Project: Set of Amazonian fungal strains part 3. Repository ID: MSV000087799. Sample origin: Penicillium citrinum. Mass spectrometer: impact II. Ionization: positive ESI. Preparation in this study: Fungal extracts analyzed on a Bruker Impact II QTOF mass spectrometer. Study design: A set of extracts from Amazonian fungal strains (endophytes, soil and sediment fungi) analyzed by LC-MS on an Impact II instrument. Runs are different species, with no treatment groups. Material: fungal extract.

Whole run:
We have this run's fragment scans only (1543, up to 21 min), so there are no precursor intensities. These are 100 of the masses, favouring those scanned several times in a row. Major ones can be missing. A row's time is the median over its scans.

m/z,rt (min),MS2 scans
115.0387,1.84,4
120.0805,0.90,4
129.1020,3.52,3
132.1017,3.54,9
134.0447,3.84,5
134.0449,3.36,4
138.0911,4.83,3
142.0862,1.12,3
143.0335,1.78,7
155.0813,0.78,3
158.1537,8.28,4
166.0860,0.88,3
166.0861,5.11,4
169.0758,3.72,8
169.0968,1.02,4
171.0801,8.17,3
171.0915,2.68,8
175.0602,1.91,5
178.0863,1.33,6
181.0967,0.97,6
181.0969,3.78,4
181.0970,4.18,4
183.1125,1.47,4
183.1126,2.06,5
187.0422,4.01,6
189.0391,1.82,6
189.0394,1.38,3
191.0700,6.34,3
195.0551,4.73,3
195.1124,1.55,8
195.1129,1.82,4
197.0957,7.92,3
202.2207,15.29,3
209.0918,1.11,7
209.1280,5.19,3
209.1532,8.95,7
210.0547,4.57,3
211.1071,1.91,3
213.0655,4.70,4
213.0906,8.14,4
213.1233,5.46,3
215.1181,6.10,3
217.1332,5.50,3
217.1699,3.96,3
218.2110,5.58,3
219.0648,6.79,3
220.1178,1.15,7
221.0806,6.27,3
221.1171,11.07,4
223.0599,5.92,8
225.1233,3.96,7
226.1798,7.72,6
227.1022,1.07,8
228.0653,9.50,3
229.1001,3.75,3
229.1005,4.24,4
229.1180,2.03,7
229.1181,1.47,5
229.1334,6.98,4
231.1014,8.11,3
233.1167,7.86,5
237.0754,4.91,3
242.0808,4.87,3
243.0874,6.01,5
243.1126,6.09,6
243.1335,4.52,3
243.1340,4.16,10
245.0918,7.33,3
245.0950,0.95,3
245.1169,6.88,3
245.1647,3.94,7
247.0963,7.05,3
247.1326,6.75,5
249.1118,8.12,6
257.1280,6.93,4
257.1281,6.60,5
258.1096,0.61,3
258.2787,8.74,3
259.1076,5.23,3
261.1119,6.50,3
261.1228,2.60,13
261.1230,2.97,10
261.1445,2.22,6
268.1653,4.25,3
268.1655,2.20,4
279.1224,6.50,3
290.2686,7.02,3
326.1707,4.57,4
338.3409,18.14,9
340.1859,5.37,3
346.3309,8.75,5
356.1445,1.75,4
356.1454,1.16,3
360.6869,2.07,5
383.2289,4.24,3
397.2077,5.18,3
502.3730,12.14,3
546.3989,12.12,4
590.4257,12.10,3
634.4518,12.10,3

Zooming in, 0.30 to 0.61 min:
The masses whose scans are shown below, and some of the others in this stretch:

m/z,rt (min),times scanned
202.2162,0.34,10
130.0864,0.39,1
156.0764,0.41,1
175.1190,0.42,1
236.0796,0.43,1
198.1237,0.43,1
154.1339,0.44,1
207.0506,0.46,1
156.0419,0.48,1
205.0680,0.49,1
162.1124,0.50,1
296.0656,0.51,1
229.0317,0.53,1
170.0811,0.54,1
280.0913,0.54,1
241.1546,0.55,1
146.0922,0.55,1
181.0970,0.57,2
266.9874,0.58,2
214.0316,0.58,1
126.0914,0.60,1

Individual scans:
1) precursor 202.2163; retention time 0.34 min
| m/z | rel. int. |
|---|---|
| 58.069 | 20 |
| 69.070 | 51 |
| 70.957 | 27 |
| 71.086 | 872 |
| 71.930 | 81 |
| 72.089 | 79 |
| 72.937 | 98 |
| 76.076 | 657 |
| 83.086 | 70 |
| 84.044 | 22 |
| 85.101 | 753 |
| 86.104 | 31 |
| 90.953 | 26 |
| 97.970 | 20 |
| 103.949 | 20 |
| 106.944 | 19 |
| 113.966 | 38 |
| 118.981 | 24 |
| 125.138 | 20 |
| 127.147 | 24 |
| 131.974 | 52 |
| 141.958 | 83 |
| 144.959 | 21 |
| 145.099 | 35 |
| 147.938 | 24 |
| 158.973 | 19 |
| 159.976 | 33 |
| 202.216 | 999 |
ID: Likely formula C12H27NO ([M+H]+, ion C12H28NO+). Estimated probability 0.84.
Peak assignments:
  m/z 69.070 C5H9+
  m/z 71.086 C5H11+
  m/z 76.076 C3H10NO+
  m/z 83.086 C6H11+
  m/z 85.101 C6H13+
  m/z 202.216 C12H28NO+ (precursor)

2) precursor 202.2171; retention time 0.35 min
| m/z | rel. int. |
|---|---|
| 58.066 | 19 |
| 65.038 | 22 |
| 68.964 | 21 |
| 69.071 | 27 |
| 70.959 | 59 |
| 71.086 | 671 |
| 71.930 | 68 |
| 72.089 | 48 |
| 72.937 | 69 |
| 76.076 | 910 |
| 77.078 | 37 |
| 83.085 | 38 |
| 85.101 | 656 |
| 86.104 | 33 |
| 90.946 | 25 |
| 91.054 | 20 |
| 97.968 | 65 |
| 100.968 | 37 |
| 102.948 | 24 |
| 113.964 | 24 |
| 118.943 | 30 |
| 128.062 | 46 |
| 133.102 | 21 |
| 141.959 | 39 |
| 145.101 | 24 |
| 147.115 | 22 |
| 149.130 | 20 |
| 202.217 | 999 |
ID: Likely formula C12H27NO ([M+H]+, ion C12H28NO+). A better scan would help confirm this. Estimated probability 0.92.
Peak assignments:
  m/z 71.086 C5H11+
  m/z 76.076 C3H10NO+
  m/z 83.085 C6H11+
  m/z 85.101 C6H13+
  m/z 202.217 C12H28NO+ (precursor)

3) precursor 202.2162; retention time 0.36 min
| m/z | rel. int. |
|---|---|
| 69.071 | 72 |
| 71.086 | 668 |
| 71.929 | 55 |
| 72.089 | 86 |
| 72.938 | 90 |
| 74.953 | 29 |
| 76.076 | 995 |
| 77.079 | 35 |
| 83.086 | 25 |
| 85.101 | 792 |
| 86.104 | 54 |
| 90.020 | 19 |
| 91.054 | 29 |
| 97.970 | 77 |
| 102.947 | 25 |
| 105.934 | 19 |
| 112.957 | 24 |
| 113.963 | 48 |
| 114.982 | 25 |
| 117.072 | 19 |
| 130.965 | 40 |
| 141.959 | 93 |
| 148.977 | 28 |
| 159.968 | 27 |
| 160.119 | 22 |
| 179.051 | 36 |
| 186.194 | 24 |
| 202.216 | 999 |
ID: Likely formula C12H27NO ([M+H]+, ion C12H28NO+). A better scan would help confirm this. Estimated probability 0.92.
Peak assignments:
  m/z 71.086 C5H11+
  m/z 76.076 C3H10NO+
  m/z 85.101 C6H13+
  m/z 202.216 C12H28NO+ (precursor)

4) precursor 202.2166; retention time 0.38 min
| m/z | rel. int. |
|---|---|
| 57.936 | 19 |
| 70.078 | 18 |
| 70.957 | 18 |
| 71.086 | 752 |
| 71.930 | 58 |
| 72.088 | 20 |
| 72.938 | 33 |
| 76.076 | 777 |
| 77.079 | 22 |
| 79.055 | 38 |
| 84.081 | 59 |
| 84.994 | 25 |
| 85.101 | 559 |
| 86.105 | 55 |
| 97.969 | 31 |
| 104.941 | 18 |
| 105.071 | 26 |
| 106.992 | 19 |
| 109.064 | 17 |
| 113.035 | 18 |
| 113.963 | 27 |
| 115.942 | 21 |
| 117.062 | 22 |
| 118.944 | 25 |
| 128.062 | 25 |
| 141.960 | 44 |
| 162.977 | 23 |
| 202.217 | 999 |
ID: Likely formula C12H27NO ([M+H]+, ion C12H28NO+). Estimated probability 0.95.
Peak assignments:
  m/z 71.086 C5H11+
  m/z 76.076 C3H10NO+
  m/z 84.081 C5H10N+
  m/z 85.101 C6H13+
  m/z 202.217 C12H28NO+ (precursor)

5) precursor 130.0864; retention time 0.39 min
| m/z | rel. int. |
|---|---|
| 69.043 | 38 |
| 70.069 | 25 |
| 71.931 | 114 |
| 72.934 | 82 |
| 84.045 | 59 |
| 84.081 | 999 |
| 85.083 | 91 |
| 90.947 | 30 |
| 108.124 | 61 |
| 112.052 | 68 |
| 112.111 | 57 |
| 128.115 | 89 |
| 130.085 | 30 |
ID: Best ion formula, uncertain: C6H12NO2+. May be an in-source fragment. Estimated probability 0.85.
Peak assignments:
  m/z 84.045 C4H6NO+
  m/z 84.081 C5H10N+
  m/z 130.085 C6H12NO2+ (precursor)

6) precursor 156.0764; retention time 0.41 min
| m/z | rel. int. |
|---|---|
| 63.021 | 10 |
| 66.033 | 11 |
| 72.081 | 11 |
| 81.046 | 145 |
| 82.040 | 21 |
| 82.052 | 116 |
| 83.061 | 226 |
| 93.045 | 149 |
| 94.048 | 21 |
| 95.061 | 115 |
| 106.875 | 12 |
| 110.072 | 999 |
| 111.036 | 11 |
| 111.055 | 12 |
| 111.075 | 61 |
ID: C6H9N3O2, seen as [M+H]+. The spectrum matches histidine, NC(Cc1cnc[nH]1)C(=O)O (MSI level 2).
Peak assignments:
  m/z 81.046 C4H5N2+ (piece *Cc1cnc[nH]1)
  m/z 83.061 C4H7N2+ (piece *Cc1cnc[nH]1)
  m/z 93.045 C5H5N2+
  m/z 95.061 C5H7N2+
  m/z 110.072 C5H8N3+ histidine immonium
  m/z 111.055 C5H7N2O+

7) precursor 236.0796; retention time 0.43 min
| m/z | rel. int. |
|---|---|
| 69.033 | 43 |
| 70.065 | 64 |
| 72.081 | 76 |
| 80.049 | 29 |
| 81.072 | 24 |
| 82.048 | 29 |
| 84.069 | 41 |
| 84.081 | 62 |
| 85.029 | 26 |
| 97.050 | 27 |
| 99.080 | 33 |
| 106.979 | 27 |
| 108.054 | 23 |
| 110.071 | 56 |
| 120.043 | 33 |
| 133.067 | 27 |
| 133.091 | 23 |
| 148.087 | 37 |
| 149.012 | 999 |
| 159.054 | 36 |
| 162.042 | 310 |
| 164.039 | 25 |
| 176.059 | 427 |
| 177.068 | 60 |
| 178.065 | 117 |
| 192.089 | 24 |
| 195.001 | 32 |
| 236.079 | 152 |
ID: Best ion formula, uncertain: C9H15KN3O2+. Another ion of the same compound would help confirm this. Estimated probability 0.53.
Peak assignments:
  m/z 69.033 C4H5O+
  m/z 70.065 C4H8N+
  m/z 72.081 C4H10N+
  m/z 84.081 C5H10N+
  m/z 110.071 C5H8N3+
  m/z 149.012 C5H6KN2O+
  m/z 162.042 C6H9KN3+
  m/z 176.059 C7H11KN3+
  m/z 236.079 C9H15KN3O2+ (precursor)

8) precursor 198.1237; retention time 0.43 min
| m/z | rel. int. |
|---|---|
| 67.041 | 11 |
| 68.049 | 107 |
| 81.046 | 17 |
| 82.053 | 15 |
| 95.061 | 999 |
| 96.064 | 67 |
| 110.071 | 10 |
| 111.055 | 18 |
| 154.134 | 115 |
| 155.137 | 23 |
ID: Likely formula C9H15N3O2 ([M+H]+, ion C9H16N3O2+). Estimated probability 0.82.
Peak assignments:
  m/z 68.049 C4H6N+
  m/z 95.061 C5H7N2+
  m/z 154.134 C8H16N3+

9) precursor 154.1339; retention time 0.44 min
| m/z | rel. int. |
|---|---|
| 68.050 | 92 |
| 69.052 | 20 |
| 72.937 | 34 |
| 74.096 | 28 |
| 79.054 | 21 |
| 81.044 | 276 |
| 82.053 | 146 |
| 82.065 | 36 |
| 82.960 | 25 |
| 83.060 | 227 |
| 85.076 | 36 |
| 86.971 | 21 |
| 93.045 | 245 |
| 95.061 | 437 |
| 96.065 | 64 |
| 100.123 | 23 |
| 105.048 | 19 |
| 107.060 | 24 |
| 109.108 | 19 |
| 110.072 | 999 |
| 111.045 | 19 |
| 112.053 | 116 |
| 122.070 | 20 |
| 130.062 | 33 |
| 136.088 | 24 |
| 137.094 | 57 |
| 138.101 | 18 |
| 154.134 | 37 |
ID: Likely formula C8H15N3 ([M+H]+, ion C8H16N3+). Estimated probability 0.97.
Peak assignments:
  m/z 68.050 C4H6N+
  m/z 81.044 C4H5N2+
  m/z 83.060 C4H7N2+
  m/z 95.061 C5H7N2+
  m/z 110.072 C5H8N3+
  m/z 154.134 C8H16N3+ (precursor)

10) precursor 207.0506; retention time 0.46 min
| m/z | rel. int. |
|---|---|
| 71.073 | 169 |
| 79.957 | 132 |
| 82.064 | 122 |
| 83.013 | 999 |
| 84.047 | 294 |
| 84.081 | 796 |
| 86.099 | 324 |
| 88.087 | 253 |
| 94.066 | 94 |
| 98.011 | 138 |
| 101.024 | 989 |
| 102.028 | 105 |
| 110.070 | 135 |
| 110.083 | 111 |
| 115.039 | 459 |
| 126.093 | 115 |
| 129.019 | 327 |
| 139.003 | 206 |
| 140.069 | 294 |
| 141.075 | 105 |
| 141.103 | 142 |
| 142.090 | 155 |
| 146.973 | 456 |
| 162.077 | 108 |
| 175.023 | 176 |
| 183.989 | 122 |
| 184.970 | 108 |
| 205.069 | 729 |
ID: Low-mass fragments fit 129.019 C5H5O4+, 115.039 C5H7O3+, 101.024 C4H5O3+, 83.013 C4H3O2+, 82.064 C5H8N+.

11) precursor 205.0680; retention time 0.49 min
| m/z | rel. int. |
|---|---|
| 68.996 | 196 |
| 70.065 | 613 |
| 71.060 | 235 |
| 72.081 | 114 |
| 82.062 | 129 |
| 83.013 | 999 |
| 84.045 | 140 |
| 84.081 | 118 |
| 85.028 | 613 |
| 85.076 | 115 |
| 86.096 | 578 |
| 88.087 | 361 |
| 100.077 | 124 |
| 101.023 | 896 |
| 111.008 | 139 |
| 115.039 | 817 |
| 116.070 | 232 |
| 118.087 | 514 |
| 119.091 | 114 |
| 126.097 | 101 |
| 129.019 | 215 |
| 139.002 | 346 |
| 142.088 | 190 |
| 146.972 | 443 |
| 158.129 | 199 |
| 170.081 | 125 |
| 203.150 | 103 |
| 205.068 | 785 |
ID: Low-mass fragments fit 85.076 C4H9N2+, 84.081 C5H10N+, 84.045 C4H6NO+, 71.060 C3H7N2+, 70.065 C4H8N+. Commonly read as 70.065 (proline immonium), though other structures fit.

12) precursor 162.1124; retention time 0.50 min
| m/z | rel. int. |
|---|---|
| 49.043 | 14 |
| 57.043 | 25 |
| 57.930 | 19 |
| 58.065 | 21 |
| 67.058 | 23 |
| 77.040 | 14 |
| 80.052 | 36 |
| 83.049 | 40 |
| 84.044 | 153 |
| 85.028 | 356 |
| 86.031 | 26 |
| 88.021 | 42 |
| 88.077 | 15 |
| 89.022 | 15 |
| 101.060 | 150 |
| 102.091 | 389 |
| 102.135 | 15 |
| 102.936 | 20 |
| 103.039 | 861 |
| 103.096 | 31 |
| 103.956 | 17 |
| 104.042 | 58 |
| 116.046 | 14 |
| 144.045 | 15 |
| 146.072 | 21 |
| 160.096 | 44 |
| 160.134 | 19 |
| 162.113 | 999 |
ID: Ion formula C7H16NO3+; adduct and structure open. Estimated probability 1.00.
Peak assignments:
  m/z 83.049 C5H7O+
  m/z 84.044 C4H6NO+
  m/z 85.028 C4H5O2+
  m/z 101.060 C5H9O2+
  m/z 102.091 C5H12NO+
  m/z 103.039 C4H7O3+
  m/z 162.113 C7H16NO3+ (precursor)

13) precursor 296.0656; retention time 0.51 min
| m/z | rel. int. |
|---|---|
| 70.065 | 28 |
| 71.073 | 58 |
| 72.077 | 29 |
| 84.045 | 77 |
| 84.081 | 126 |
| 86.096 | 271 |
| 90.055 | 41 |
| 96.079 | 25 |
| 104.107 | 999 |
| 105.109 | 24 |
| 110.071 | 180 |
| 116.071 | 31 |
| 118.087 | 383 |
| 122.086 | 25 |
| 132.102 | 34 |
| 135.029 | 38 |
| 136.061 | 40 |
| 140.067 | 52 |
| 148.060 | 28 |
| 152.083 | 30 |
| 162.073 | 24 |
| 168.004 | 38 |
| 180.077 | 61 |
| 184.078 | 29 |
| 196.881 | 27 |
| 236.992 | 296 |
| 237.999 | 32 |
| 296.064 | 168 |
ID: Tentatively Glycero-3-phosphocholine, C[N+](C)(C)CCOP(=O)([O-])OCC(O)CO (C8H20NO6P, [M+K]+). Estimated probability 0.58.
Possible structures for C8H20NO6P [M+K]+ (probability):
  Glycero-3-phosphocholine, C[N+](C)(C)CCOP(=O)([O-])OCC(O)CO (0.58)
  something else (0.42)
Peak assignments:
  m/z 84.045 C4H6NO+
  m/z 84.081 C5H10N+
  m/z 86.096 C5H12N+
  m/z 90.055 C3H8NO2+
  m/z 104.107 C5H14NO+
  m/z 118.087 C5H12NO2+
  m/z 236.992 C5H11KO6P+
  m/z 296.064 C8H20KNO6P+ (precursor)

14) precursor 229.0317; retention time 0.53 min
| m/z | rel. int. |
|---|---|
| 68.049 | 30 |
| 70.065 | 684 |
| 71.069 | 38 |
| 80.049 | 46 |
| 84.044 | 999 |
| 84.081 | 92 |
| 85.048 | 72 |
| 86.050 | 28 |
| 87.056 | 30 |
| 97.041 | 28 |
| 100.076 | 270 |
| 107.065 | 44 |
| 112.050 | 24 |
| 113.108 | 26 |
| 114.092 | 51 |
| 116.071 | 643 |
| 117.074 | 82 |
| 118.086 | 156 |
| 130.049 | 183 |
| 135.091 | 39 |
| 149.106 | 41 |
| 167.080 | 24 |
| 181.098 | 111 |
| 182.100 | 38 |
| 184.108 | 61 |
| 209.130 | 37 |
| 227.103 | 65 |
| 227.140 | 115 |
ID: No confident match or formula.

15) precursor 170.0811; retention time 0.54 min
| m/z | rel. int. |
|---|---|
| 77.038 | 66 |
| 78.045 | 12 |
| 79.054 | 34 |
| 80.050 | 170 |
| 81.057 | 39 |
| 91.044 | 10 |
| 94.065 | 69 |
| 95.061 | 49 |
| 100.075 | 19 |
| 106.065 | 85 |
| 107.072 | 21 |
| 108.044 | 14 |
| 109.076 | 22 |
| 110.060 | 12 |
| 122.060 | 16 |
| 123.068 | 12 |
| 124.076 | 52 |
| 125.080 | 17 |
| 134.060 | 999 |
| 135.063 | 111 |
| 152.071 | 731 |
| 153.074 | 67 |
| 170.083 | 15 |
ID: Likely formula C8H11NO3 ([M+H]+, ion C8H12NO3+). Estimated probability 0.98.
Possible structures for C8H11NO3 [M+H]+ (probability):
  pyridoxine, Cc1ncc(CO)c(CO)c1O (0.49)
  5,6-bis(hydroxymethyl)-2-methylpyridin-3-ol, Cc1nc(CO)c(CO)cc1O (0.08)
  2,5-bis(hydroxymethyl)-4-methylpyridin-3-ol, Cc1c(CO)cnc(CO)c1O (0.04)
  3,5-bis(hydroxymethyl)-6-methyl-1H-pyridin-2-one, Cc1[nH]c(=O)c(CO)cc1CO (0.04)
  [4,5-bis(hydroxymethyl)-3-pyridinyl]methanol, OCc1cncc(CO)c1CO (0.04)
  something else (0.31)
Peak assignments:
  m/z 77.038 C6H5+
  m/z 80.050 C5H6N+
  m/z 94.065 C6H8N+
  m/z 106.065 C7H8N+
  m/z 124.076 C7H10NO+
  m/z 134.060 C8H8NO+
  m/z 152.071 C8H10NO2+

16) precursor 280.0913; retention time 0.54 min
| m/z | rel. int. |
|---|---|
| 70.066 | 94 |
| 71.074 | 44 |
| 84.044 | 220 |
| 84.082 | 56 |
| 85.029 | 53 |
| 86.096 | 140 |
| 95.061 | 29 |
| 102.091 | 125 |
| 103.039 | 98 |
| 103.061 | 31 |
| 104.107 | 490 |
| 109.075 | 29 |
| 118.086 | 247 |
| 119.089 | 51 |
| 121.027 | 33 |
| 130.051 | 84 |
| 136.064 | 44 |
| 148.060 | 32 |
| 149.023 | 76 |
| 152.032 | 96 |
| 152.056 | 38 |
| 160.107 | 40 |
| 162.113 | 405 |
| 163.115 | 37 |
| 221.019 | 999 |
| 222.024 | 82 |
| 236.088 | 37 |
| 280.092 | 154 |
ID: Elutes with scan 13, and together they fit one molecule, C8H20NO6P, as [M+K]+ there and [M+Na]+ here. Tentatively Glycero-3-phosphocholine, C[N+](C)(C)CCOP(=O)([O-])OCC(O)CO (C8H20NO6P, [M+Na]+). Estimated probability 0.63.
Possible structures for C8H20NO6P [M+Na]+ (probability):
  Glycero-3-phosphocholine, C[N+](C)(C)CCOP(=O)([O-])OCC(O)CO (0.63)
  beta-glycerylphosphocholine, C[N+](C)(C)CCOP(=O)([O-])OC(CO)CO (0.09)
  something else (0.28)
Peak assignments:
  m/z 70.066 C4H8N+
  m/z 84.044 C4H6NO+
  m/z 84.082 C5H10N+
  m/z 85.029 C4H5O2+
  m/z 86.096 C5H12N+
  m/z 102.091 C5H12NO+
  m/z 103.039 C4H7O3+
  m/z 104.107 C5H14NO+
  m/z 118.086 C5H12NO2+
  m/z 162.113 C7H16NO3+
  m/z 221.019 C5H11NaO6P+
  m/z 280.092 C8H20NNaO6P+ (precursor)

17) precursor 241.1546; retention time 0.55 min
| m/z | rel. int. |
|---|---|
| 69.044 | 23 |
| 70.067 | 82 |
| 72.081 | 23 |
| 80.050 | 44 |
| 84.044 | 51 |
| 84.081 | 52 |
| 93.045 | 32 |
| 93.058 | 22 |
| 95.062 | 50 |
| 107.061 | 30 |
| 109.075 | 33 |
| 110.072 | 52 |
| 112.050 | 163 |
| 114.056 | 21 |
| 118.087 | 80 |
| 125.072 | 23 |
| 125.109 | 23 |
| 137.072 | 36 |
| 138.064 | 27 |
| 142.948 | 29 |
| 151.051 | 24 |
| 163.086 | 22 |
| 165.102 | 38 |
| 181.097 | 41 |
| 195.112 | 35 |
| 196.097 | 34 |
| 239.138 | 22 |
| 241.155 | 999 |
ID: Neutral losses: C2H7N to 196.097. Low-mass fragments fit 118.087 C5H12NO2+, 109.075 C6H9N2+, 84.081 C5H10N+, 84.044 C4H6NO+, 80.050 C5H6N+, 72.081 C4H10N+, 69.044 C3H5N2+. Commonly read as 84.081 (lysine or pipecolate immonium), 84.044 (glutamate or glutamine fragment), though other structures fit.

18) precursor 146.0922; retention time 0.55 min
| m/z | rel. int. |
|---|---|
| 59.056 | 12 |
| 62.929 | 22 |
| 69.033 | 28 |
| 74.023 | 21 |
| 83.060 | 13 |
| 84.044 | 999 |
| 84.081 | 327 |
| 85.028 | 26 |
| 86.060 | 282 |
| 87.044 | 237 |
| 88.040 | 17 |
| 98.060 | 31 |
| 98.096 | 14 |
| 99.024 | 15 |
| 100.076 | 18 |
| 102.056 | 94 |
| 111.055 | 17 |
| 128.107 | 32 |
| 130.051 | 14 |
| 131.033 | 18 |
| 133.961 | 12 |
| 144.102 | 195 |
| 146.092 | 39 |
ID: Likely formula C5H11N3O2 ([M+H]+, ion C5H12N3O2+). Estimated probability 0.91.
Possible structures for C5H11N3O2 [M+H]+ (probability):
  4-guanidinobutanoic acid, NC(N)=NCCCC(=O)O (0.37)
  something else (0.63)
Peak assignments:
  m/z 84.044 C4H6NO+
  m/z 86.060 C4H8NO+
  m/z 87.044 C4H7O2+
  m/z 102.056 C4H8NO2+
  m/z 146.092 C5H12N3O2+ (precursor)

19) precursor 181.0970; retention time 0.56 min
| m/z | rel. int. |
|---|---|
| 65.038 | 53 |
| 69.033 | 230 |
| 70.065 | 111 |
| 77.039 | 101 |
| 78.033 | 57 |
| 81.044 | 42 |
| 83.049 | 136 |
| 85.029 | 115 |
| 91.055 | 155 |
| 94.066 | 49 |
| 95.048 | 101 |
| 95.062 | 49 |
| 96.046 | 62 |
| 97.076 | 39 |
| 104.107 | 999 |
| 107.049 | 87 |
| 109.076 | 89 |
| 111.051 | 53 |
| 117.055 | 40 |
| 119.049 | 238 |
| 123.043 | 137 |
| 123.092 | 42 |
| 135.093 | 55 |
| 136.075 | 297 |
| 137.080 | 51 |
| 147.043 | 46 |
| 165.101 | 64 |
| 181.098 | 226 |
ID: Ion formula C9H13N2O2+; adduct and structure open. Estimated probability 0.98.
Peak assignments:
  m/z 65.038 C5H5+
  m/z 69.033 C4H5O+
  m/z 70.065 C4H8N+
  m/z 77.039 C6H5+
  m/z 78.033 C5H4N+
  m/z 81.044 C4H5N2+
  m/z 83.049 C5H7O+
  m/z 85.029 C4H5O2+
  m/z 91.055 C7H7+
  m/z 94.066 C6H8N+
  m/z 107.049 C7H7O+
  m/z 109.076 C6H9N2+
  m/z 119.049 C8H7O+
  m/z 123.043 C7H7O2+
  m/z 123.092 C7H11N2+
  m/z 136.075 C8H10NO+
  m/z 181.098 C9H13N2O2+ (precursor)

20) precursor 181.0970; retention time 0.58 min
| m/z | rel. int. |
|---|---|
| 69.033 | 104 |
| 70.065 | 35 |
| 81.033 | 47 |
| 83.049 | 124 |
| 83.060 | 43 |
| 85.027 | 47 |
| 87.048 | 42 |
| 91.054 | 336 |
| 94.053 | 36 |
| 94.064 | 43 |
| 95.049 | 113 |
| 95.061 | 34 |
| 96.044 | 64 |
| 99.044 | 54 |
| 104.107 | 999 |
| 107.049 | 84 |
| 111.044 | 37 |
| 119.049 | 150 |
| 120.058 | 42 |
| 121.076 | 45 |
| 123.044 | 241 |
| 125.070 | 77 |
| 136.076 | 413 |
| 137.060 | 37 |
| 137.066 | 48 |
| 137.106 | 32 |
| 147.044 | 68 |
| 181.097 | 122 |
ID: Ion formula C9H13N2O2+; adduct and structure open. Estimated probability 0.98.
Peak assignments:
  m/z 69.033 C4H5O+
  m/z 81.033 C5H5O+
  m/z 83.049 C5H7O+
  m/z 83.060 C4H7N2+
  m/z 85.027 C4H5O2+
  m/z 91.054 C7H7+
  m/z 94.064 C6H8N+
  m/z 95.049 C6H7O+
  m/z 96.044 C5H6NO+
  m/z 99.044 C5H7O2+
  m/z 107.049 C7H7O+
  m/z 119.049 C8H7O+
  m/z 121.076 C7H9N2+
  m/z 123.044 C7H7O2+
  m/z 125.070 C6H9N2O+
  m/z 136.076 C8H10NO+
  m/z 181.097 C9H13N2O2+ (precursor)

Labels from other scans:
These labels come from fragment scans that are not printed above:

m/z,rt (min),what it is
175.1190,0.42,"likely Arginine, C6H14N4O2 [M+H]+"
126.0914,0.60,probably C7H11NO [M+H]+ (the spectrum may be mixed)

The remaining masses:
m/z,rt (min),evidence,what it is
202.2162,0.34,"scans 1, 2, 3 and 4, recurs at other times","probably C12H27NO [M+H]+ (perhaps background, or a peak's tail)"
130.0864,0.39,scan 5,tentatively C6H12NO2+
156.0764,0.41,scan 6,"putatively histidine, C6H9N3O2 [M+H]+"
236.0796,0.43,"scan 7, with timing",probably [M+K]+ of the molecule that gives 198.1237 (C9H15N3O2)
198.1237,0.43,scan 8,probably C9H15N3O2 [M+H]+
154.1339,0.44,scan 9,probably C8H15N3 [M+H]+
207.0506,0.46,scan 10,unknown
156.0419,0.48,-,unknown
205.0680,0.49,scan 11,unknown
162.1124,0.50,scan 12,C7H16NO3+
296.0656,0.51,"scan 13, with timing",probably [M+K]+ of the molecule that gives 280.0913 (tentatively Glycero-3-phosphocholine)
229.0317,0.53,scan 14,unknown
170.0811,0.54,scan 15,probably C8H11NO3 [M+H]+
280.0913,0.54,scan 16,"tentatively Glycero-3-phosphocholine, C8H20NO6P [M+Na]+"
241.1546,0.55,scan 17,unknown
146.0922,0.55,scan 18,probably C5H11N3O2 [M+H]+
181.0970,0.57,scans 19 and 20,C9H13N2O2+
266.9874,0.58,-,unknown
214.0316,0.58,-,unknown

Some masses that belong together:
- At 0.43 min, 2 masses probably come from one molecule, C9H15N3O2: 198.1237 [M+H]+ and 236.0796 [M+K]+.
- At 0.54 min, 2 masses probably come from one molecule, tentatively Glycero-3-phosphocholine (C8H20NO6P): 280.0913 [M+Na]+ and 296.0656 [M+K]+.